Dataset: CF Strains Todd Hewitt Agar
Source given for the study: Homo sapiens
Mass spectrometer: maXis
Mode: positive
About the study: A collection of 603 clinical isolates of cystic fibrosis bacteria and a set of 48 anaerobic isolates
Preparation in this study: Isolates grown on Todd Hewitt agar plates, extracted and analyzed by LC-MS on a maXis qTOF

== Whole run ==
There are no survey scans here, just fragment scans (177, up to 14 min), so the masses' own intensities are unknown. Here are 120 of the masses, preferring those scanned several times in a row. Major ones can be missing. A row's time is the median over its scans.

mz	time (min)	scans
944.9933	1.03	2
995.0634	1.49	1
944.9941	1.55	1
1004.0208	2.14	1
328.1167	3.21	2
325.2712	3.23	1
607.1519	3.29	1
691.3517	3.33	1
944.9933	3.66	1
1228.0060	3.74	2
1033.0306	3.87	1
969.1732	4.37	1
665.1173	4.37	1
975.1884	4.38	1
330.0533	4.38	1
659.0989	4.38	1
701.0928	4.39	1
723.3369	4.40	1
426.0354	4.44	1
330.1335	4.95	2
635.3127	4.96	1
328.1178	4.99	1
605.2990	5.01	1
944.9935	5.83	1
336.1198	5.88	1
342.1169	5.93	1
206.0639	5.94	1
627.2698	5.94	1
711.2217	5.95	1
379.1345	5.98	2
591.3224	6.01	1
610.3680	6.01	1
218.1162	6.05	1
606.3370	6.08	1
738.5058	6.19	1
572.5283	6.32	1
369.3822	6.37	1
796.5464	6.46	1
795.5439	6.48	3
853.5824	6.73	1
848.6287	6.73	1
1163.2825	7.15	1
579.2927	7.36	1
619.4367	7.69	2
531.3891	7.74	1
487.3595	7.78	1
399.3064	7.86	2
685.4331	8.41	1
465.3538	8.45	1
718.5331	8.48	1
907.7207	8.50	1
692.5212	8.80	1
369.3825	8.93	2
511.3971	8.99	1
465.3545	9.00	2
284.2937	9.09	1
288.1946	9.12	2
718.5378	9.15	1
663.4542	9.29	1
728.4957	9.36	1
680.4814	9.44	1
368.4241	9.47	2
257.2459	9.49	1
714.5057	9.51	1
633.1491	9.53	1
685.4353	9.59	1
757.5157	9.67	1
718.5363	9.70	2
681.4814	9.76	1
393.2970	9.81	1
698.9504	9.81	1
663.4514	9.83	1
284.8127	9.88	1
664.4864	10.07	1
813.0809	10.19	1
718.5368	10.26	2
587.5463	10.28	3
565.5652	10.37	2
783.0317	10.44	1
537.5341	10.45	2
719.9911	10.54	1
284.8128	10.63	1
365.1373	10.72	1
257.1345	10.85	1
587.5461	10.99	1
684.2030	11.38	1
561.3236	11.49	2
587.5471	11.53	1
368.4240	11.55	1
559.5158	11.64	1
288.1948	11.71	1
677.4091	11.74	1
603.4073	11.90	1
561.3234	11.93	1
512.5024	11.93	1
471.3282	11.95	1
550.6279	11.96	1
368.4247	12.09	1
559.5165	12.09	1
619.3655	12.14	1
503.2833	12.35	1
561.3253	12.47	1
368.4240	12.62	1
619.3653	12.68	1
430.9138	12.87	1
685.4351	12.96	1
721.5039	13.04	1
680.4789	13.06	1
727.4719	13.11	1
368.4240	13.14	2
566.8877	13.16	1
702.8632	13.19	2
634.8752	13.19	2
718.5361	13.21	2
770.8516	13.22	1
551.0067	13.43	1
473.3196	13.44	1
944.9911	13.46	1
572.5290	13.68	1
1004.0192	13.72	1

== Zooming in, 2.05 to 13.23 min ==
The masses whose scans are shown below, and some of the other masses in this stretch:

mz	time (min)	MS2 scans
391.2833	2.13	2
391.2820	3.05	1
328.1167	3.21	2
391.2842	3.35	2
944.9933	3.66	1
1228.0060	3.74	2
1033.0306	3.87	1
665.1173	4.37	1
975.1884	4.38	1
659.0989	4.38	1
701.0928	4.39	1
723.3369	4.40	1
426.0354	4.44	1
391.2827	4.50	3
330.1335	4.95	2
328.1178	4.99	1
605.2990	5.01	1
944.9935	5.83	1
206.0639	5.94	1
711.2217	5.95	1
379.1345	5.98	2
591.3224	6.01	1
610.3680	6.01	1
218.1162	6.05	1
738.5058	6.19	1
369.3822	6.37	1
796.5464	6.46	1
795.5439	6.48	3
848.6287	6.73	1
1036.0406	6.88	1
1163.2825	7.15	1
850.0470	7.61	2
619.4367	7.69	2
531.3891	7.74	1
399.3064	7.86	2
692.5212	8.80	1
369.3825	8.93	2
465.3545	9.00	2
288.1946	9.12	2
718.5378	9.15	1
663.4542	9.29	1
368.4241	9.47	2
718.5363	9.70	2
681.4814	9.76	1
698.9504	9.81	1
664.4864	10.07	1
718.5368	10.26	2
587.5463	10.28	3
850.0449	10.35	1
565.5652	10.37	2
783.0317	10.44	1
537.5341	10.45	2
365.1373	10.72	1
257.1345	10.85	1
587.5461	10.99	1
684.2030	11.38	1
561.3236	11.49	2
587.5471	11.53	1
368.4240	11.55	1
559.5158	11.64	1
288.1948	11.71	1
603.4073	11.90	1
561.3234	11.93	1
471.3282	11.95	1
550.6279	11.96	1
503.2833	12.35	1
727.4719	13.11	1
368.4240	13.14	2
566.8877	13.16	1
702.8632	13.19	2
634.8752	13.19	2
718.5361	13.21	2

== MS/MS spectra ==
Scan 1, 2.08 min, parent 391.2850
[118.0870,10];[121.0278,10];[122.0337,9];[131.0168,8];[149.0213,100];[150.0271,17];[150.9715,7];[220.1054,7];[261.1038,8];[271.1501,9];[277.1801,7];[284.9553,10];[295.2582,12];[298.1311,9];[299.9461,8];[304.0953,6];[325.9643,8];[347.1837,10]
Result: Ion C24H39O4+, likely [M+H]+ of C24H38O4; structure open. Some main peaks are unassigned, so the spectrum may be mixed.

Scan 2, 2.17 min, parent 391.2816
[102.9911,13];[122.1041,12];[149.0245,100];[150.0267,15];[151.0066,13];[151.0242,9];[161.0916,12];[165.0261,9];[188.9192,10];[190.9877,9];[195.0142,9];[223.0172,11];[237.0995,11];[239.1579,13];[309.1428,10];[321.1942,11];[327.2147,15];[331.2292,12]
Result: Ion formula probably C24H39O4+. A better scan would help confirm this. Some main peaks are unassigned, so the spectrum may be mixed.

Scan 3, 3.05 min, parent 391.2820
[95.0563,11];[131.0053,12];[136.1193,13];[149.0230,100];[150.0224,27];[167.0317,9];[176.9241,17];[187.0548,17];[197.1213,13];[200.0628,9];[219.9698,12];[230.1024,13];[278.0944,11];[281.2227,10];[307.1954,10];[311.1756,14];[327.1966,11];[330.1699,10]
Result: Ion formula probably C24H39O4+. Some main peaks are unassigned, so the spectrum may be mixed.

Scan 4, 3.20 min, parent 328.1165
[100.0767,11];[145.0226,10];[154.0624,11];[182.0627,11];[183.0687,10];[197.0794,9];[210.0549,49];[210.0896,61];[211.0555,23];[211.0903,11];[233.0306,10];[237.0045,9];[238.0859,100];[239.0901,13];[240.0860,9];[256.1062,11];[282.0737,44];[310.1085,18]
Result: Ion C18H18NO5+, likely [M+H]+ of C18H17NO5; structure open. Estimated probability 0.86.
Assigned peaks:
100.0767: C5H10NO+
197.0794: C10H13O4+
210.0549: C13H8NO2+
210.0896: C14H12NO+
238.0859: C15H12NO2+ (loss of C3H6O3)
240.0860: C11H14NO5+ (loss of C7H4)
282.0737: C16H12NO4+ (loss of C2H6O)
310.1085: C18H16NO4+ (loss of H2O)

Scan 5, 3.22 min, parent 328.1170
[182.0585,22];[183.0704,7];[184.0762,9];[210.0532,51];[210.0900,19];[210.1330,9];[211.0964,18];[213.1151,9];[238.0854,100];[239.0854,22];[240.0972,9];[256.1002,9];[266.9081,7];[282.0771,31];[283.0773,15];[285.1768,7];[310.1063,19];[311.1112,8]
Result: Ion C18H18NO5+, likely [M+H]+ of C18H17NO5; structure open. Estimated probability 0.87.
Assigned peaks:
182.0585: C12H8NO+
184.0762: C12H10NO+
210.0532: C13H8NO2+
210.0900: C14H12NO+
238.0854: C15H12NO2+ (loss of C3H6O3)
282.0771: C16H12NO4+ (loss of C2H6O)
310.1063: C18H16NO4+ (loss of H2O)

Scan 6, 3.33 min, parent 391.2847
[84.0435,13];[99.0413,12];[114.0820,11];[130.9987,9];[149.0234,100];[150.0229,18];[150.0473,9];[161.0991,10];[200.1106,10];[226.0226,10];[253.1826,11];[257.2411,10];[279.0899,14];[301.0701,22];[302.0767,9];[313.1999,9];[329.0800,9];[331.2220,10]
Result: Ion formula probably C24H39O4+. Some main peaks are unassigned, so the spectrum may be mixed.

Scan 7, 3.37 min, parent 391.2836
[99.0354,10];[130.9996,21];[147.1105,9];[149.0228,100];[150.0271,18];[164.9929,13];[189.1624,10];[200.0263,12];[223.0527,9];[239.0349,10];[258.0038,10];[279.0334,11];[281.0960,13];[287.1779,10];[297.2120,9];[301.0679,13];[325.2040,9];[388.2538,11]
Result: Ion formula probably C24H39O4+.

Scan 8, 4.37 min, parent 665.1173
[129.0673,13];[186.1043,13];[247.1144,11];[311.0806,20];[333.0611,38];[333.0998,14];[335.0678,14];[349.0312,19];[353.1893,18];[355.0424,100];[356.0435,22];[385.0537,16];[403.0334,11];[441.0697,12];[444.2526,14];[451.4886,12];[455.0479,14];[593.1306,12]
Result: Tentative formulas, best first: C29H29O16S+ 0.24.

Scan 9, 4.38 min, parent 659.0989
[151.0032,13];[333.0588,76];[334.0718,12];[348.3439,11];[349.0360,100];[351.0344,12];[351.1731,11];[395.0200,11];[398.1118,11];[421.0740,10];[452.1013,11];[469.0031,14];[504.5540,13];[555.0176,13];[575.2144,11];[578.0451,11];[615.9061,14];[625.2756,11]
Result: Tentative formulas, best first: C33H23O15+ 0.16.

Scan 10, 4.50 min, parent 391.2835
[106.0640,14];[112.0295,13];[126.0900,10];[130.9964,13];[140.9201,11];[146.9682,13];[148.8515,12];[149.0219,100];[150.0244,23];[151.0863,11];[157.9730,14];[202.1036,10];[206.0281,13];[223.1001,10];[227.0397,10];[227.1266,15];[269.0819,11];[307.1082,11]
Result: Ion formula probably C24H39O4+. Some main peaks are unassigned, so the spectrum may be mixed.

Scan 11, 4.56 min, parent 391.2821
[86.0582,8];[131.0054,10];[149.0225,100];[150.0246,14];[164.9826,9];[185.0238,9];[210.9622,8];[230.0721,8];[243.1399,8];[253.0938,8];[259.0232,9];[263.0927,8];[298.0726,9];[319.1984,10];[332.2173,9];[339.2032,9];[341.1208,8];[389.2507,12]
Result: Ion formula probably C24H39O4+. A better scan would help confirm this. Estimated probability 0.83.
Assigned peaks:
149.0225: C8H5O3+

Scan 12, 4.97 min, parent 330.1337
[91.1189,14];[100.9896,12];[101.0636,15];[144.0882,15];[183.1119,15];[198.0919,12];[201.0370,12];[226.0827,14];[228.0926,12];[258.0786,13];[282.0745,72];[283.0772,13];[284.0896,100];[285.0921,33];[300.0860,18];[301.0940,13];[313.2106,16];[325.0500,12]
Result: Ion formula probably C18H20NO5+. Estimated probability 0.58.
Assigned peaks:
198.0919: C13H12NO+
282.0745: C16H12NO4+
284.0896: C16H14NO4+ (loss of C2H6O)
300.0860: C16H14NO5+ (loss of C2H6)

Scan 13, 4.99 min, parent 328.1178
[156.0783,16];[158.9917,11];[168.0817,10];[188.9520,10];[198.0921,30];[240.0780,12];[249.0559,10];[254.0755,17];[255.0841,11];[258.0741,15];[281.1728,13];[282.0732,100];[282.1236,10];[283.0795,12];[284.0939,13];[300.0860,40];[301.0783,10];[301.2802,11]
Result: Ion formula probably C18H18NO5+. Estimated probability 0.57.
Assigned peaks:
198.0921: C13H12NO+
258.0741: C14H12NO4+ (loss of C4H6O)
282.0732: C16H12NO4+ (loss of C2H6O)
300.0860: C16H14NO5+ (loss of C2H4)

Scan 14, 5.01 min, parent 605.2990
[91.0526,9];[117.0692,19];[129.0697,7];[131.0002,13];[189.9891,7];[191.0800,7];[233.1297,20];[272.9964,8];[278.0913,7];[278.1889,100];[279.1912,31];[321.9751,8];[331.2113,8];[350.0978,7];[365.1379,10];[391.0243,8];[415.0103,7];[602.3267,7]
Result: By mass alone: 129.0697 C10H9+, 117.0692 C9H9+.

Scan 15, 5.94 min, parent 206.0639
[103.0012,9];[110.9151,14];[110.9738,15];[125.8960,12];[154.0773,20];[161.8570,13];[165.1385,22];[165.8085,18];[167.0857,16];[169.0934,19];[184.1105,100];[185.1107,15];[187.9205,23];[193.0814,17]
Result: By mass alone: 103.0012 C3H3O4+.

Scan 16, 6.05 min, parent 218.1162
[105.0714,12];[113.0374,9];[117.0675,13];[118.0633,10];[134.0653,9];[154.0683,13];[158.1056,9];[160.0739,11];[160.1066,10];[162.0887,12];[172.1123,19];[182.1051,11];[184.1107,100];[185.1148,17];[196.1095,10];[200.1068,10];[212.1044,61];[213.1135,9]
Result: Ion formula probably C13H16NO2+. Some main peaks are unassigned, so the spectrum may be mixed.

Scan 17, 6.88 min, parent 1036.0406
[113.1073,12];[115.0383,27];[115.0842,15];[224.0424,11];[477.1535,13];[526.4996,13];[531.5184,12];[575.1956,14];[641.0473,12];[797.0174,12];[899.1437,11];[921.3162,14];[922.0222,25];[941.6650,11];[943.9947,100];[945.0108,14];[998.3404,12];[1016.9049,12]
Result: By mass alone: 115.0383 C5H7O3+, 113.1073 C6H13N2+.

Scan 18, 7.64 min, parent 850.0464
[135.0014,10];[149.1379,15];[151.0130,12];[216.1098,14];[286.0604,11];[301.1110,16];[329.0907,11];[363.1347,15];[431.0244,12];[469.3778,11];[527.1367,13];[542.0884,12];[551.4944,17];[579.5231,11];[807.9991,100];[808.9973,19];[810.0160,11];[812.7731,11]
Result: Losses from the precursor: C3H6 to 807.9991. By mass alone: 149.1379 C5H17N4O+.

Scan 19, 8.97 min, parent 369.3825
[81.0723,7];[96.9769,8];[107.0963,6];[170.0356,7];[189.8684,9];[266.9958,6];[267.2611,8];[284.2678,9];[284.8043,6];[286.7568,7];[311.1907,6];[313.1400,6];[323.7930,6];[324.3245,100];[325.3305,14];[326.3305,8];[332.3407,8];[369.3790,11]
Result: Ion formula probably C23H49N2O+. Estimated probability 0.66.
Candidates for C23H48N2O [M+H]+, with the chance of each:
0.31 Stearamidopropyl dimethylamine, CCCCCCCCCCCCCCCCCC(=O)NCCCN(C)C
0.08 N-[3-(dimethylamino)propyl]-16-methylheptadecanamide, CC(C)CCCCCCCCCCCCCCC(=O)NCCCN(C)C
0.61 none of these
Assigned peaks:
324.3245: C21H42NO+ (loss of C2H7N)
369.3790: C23H49N2O+ precursor

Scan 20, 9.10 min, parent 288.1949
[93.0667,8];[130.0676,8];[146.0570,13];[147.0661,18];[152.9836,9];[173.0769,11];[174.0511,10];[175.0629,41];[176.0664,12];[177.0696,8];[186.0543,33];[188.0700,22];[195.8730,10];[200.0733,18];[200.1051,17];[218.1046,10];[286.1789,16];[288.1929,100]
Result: Ion formula C18H26NO2+; adduct and structure open.

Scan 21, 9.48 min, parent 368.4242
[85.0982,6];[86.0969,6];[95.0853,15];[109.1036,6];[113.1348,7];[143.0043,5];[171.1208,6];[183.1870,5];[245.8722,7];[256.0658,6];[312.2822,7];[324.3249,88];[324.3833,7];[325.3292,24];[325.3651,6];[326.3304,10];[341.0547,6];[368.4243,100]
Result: Ion formula probably C25H54N+. A better scan would help confirm this. Some main peaks are unassigned, so the spectrum may be mixed.

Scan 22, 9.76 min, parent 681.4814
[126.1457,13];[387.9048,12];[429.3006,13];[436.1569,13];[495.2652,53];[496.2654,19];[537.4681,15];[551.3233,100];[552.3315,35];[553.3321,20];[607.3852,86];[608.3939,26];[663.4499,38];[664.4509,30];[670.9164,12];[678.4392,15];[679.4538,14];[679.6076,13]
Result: Ion formula probably C42H67NO4P+. The selected precursor is its M+1 isotope peak. Estimated probability 0.82.

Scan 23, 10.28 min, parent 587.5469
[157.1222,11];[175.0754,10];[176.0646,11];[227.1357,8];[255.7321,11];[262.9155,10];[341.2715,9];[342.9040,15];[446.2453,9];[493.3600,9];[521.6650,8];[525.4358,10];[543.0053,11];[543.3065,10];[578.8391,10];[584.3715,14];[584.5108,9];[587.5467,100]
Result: Ion formula probably C36H72N2NaO2+. Another ion of the same compound would help confirm this.

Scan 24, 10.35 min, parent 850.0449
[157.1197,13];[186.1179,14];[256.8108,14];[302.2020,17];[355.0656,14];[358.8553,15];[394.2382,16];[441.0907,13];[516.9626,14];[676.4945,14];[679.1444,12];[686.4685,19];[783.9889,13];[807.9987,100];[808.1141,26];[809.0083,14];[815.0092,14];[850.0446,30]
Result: Losses from the precursor: H2O + NH3 to 815.0092, C3H6 to 807.9987.

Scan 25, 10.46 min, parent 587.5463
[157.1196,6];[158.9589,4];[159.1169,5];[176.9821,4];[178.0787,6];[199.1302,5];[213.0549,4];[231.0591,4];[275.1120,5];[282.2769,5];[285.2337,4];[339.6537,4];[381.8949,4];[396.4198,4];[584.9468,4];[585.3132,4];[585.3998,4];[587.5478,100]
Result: Ion formula probably C36H72N2NaO2+. Another ion of the same compound would help confirm this.

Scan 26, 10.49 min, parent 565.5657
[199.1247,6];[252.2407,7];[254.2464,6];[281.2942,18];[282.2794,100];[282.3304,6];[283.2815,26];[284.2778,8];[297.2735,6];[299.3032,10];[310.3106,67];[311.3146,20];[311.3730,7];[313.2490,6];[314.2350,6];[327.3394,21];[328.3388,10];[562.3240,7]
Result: Ion formula probably C36H73N2O2+. Estimated probability 0.69.
Candidates for C36H72N2O2 [M+H]+, with the chance of each:
0.18 N-[2-(hexadecanoylamino)ethyl]octadecanamide, CCCCCCCCCCCCCCCCCC(=O)NCCNC(=O)CCCCCCCCCCCCCCC
0.09 N-[4-(hexadecanoylamino)butyl]hexadecanamide, CCCCCCCCCCCCCCCC(=O)NCCCCNC(=O)CCCCCCCCCCCCCCC
0.73 none of these
Assigned peaks:
254.2464: C16H32NO+
281.2942: C18H37N2+
282.2794: C18H36NO+
299.3032: C18H39N2O+
310.3106: C20H40NO+

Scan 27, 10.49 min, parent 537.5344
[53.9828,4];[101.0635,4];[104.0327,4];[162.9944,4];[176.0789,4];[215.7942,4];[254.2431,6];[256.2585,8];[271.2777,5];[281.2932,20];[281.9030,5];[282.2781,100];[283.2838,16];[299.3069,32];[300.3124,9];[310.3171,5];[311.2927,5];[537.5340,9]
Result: [M+H]+ of C34H68N2O2; a weak lead is N-[2-(hexadecanoylamino)ethyl]hexadecanamide, CCCCCCCCCCCCCCCC(=O)NCCNC(=O)CCCCCCCCCCCCCCC or something close to it. Estimated probability 0.63. Class: Fatty Acyls.
Assigned peaks:
281.2932: C18H37N2+
282.2781: C18H36NO+
299.3069: C18H39N2O+
311.2927: C20H39O2+
537.5340: C34H69N2O2+ precursor

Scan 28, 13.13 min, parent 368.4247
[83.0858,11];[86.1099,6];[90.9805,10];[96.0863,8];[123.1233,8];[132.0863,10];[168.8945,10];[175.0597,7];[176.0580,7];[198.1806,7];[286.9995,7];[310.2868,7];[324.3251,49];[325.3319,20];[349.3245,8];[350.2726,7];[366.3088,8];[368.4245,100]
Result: Ion formula probably C25H54N+.

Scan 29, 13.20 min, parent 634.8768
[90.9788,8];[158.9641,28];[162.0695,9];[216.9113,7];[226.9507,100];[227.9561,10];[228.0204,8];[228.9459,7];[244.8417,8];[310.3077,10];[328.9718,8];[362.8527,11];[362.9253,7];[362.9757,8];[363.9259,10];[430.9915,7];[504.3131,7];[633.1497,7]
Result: Reads as salt cluster ion. A better scan would help confirm this. Estimated probability 0.78.

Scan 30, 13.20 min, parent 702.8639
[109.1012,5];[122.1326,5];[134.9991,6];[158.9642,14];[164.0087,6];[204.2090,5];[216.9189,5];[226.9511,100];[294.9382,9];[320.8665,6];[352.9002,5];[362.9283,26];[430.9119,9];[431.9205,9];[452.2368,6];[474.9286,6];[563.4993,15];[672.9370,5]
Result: Reads as salt cluster ion. A better scan would help confirm this. Estimated probability 0.89.

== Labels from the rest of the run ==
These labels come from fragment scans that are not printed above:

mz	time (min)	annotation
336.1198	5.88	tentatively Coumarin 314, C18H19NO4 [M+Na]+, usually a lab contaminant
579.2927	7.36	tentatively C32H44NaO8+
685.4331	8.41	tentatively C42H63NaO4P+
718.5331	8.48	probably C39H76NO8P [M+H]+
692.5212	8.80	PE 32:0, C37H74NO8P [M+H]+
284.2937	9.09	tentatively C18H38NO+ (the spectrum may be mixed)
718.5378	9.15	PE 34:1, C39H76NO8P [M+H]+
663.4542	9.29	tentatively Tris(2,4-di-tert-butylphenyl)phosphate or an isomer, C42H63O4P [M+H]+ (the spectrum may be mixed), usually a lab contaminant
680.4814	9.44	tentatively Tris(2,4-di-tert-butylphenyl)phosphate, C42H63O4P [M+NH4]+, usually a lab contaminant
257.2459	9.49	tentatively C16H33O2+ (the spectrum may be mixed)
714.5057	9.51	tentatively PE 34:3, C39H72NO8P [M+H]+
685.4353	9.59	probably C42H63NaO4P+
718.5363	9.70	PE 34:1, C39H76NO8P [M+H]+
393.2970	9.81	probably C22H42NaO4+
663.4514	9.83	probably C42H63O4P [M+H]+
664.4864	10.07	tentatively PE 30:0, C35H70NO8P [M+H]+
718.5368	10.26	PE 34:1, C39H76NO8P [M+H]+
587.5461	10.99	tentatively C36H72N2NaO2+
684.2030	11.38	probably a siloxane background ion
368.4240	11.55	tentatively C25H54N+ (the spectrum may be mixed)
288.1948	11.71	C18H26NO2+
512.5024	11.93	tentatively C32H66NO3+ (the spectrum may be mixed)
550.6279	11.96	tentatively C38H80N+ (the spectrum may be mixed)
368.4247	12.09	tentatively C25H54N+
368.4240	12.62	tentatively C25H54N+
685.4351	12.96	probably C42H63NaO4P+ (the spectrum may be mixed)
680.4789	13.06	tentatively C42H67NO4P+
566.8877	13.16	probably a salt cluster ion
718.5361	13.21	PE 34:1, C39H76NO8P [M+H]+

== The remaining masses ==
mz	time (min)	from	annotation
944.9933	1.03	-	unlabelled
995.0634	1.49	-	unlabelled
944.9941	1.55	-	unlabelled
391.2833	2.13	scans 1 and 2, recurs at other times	probably C24H38O4 [M+H]+ (the spectrum may be mixed) (perhaps background, or a peak's tail)
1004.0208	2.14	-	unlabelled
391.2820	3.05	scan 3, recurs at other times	tentatively C24H39O4+ (the spectrum may be mixed) (perhaps background, or a peak's tail)
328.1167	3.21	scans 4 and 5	probably C18H17NO5 [M+H]+
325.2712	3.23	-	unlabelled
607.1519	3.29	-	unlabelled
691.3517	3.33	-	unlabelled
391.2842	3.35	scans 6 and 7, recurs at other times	tentatively C24H39O4+ (the spectrum may be mixed) (perhaps background, or a peak's tail)
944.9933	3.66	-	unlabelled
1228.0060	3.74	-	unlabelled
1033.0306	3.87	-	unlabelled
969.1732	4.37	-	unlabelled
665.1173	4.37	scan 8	unlabelled
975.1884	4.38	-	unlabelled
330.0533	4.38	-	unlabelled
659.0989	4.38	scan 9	unlabelled
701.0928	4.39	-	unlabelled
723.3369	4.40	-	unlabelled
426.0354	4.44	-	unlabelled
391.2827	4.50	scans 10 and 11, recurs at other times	tentatively C24H39O4+ (the spectrum may be mixed) (perhaps background, or a peak's tail)
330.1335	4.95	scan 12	tentatively C18H20NO5+
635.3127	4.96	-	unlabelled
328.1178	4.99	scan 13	tentatively C18H18NO5+
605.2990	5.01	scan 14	unlabelled
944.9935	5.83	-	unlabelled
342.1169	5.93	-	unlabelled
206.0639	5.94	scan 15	unlabelled
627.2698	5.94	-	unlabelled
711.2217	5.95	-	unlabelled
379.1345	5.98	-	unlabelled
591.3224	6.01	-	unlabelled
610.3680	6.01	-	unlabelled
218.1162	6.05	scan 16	tentatively C13H16NO2+ (the spectrum may be mixed)
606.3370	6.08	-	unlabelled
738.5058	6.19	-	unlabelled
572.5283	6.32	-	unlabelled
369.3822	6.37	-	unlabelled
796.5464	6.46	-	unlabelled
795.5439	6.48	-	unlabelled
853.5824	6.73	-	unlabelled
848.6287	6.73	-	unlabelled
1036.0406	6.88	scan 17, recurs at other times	unlabelled (perhaps background, or a peak's tail)
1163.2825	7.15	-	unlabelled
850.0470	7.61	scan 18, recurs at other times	unlabelled (perhaps background, or a peak's tail)
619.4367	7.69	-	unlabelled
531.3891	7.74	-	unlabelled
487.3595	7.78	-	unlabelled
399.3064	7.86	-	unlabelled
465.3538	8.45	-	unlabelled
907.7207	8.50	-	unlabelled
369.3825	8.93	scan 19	tentatively C23H49N2O+
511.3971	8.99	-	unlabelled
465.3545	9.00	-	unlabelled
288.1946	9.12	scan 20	probably C18H26NO2+
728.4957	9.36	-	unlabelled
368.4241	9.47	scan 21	tentatively C25H54N+ (the spectrum may be mixed)
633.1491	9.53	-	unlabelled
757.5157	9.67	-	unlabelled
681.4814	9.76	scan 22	perhaps an isotope peak of C42H67NO4P+
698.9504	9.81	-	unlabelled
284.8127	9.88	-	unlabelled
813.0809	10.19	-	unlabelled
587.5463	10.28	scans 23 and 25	tentatively C36H72N2NaO2+
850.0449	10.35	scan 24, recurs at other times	unlabelled (perhaps background, or a peak's tail)
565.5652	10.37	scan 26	tentatively C36H73N2O2+
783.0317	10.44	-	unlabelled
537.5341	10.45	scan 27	tentatively N-[2-(hexadecanoylamino)ethyl]hexadecanamide or an isomer, C34H68N2O2 [M+H]+, usually a lab contaminant
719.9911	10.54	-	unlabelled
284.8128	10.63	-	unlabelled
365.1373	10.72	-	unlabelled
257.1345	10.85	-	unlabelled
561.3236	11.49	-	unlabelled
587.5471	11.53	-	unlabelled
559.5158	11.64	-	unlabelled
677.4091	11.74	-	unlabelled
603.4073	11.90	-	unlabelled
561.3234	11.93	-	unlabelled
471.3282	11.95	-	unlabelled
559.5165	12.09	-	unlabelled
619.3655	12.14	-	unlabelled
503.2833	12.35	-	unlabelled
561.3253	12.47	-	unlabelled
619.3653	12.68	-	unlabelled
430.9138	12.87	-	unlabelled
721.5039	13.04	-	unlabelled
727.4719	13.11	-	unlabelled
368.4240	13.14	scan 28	tentatively C25H54N+
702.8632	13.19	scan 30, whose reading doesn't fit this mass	unlabelled
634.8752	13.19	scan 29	probably a salt cluster ion
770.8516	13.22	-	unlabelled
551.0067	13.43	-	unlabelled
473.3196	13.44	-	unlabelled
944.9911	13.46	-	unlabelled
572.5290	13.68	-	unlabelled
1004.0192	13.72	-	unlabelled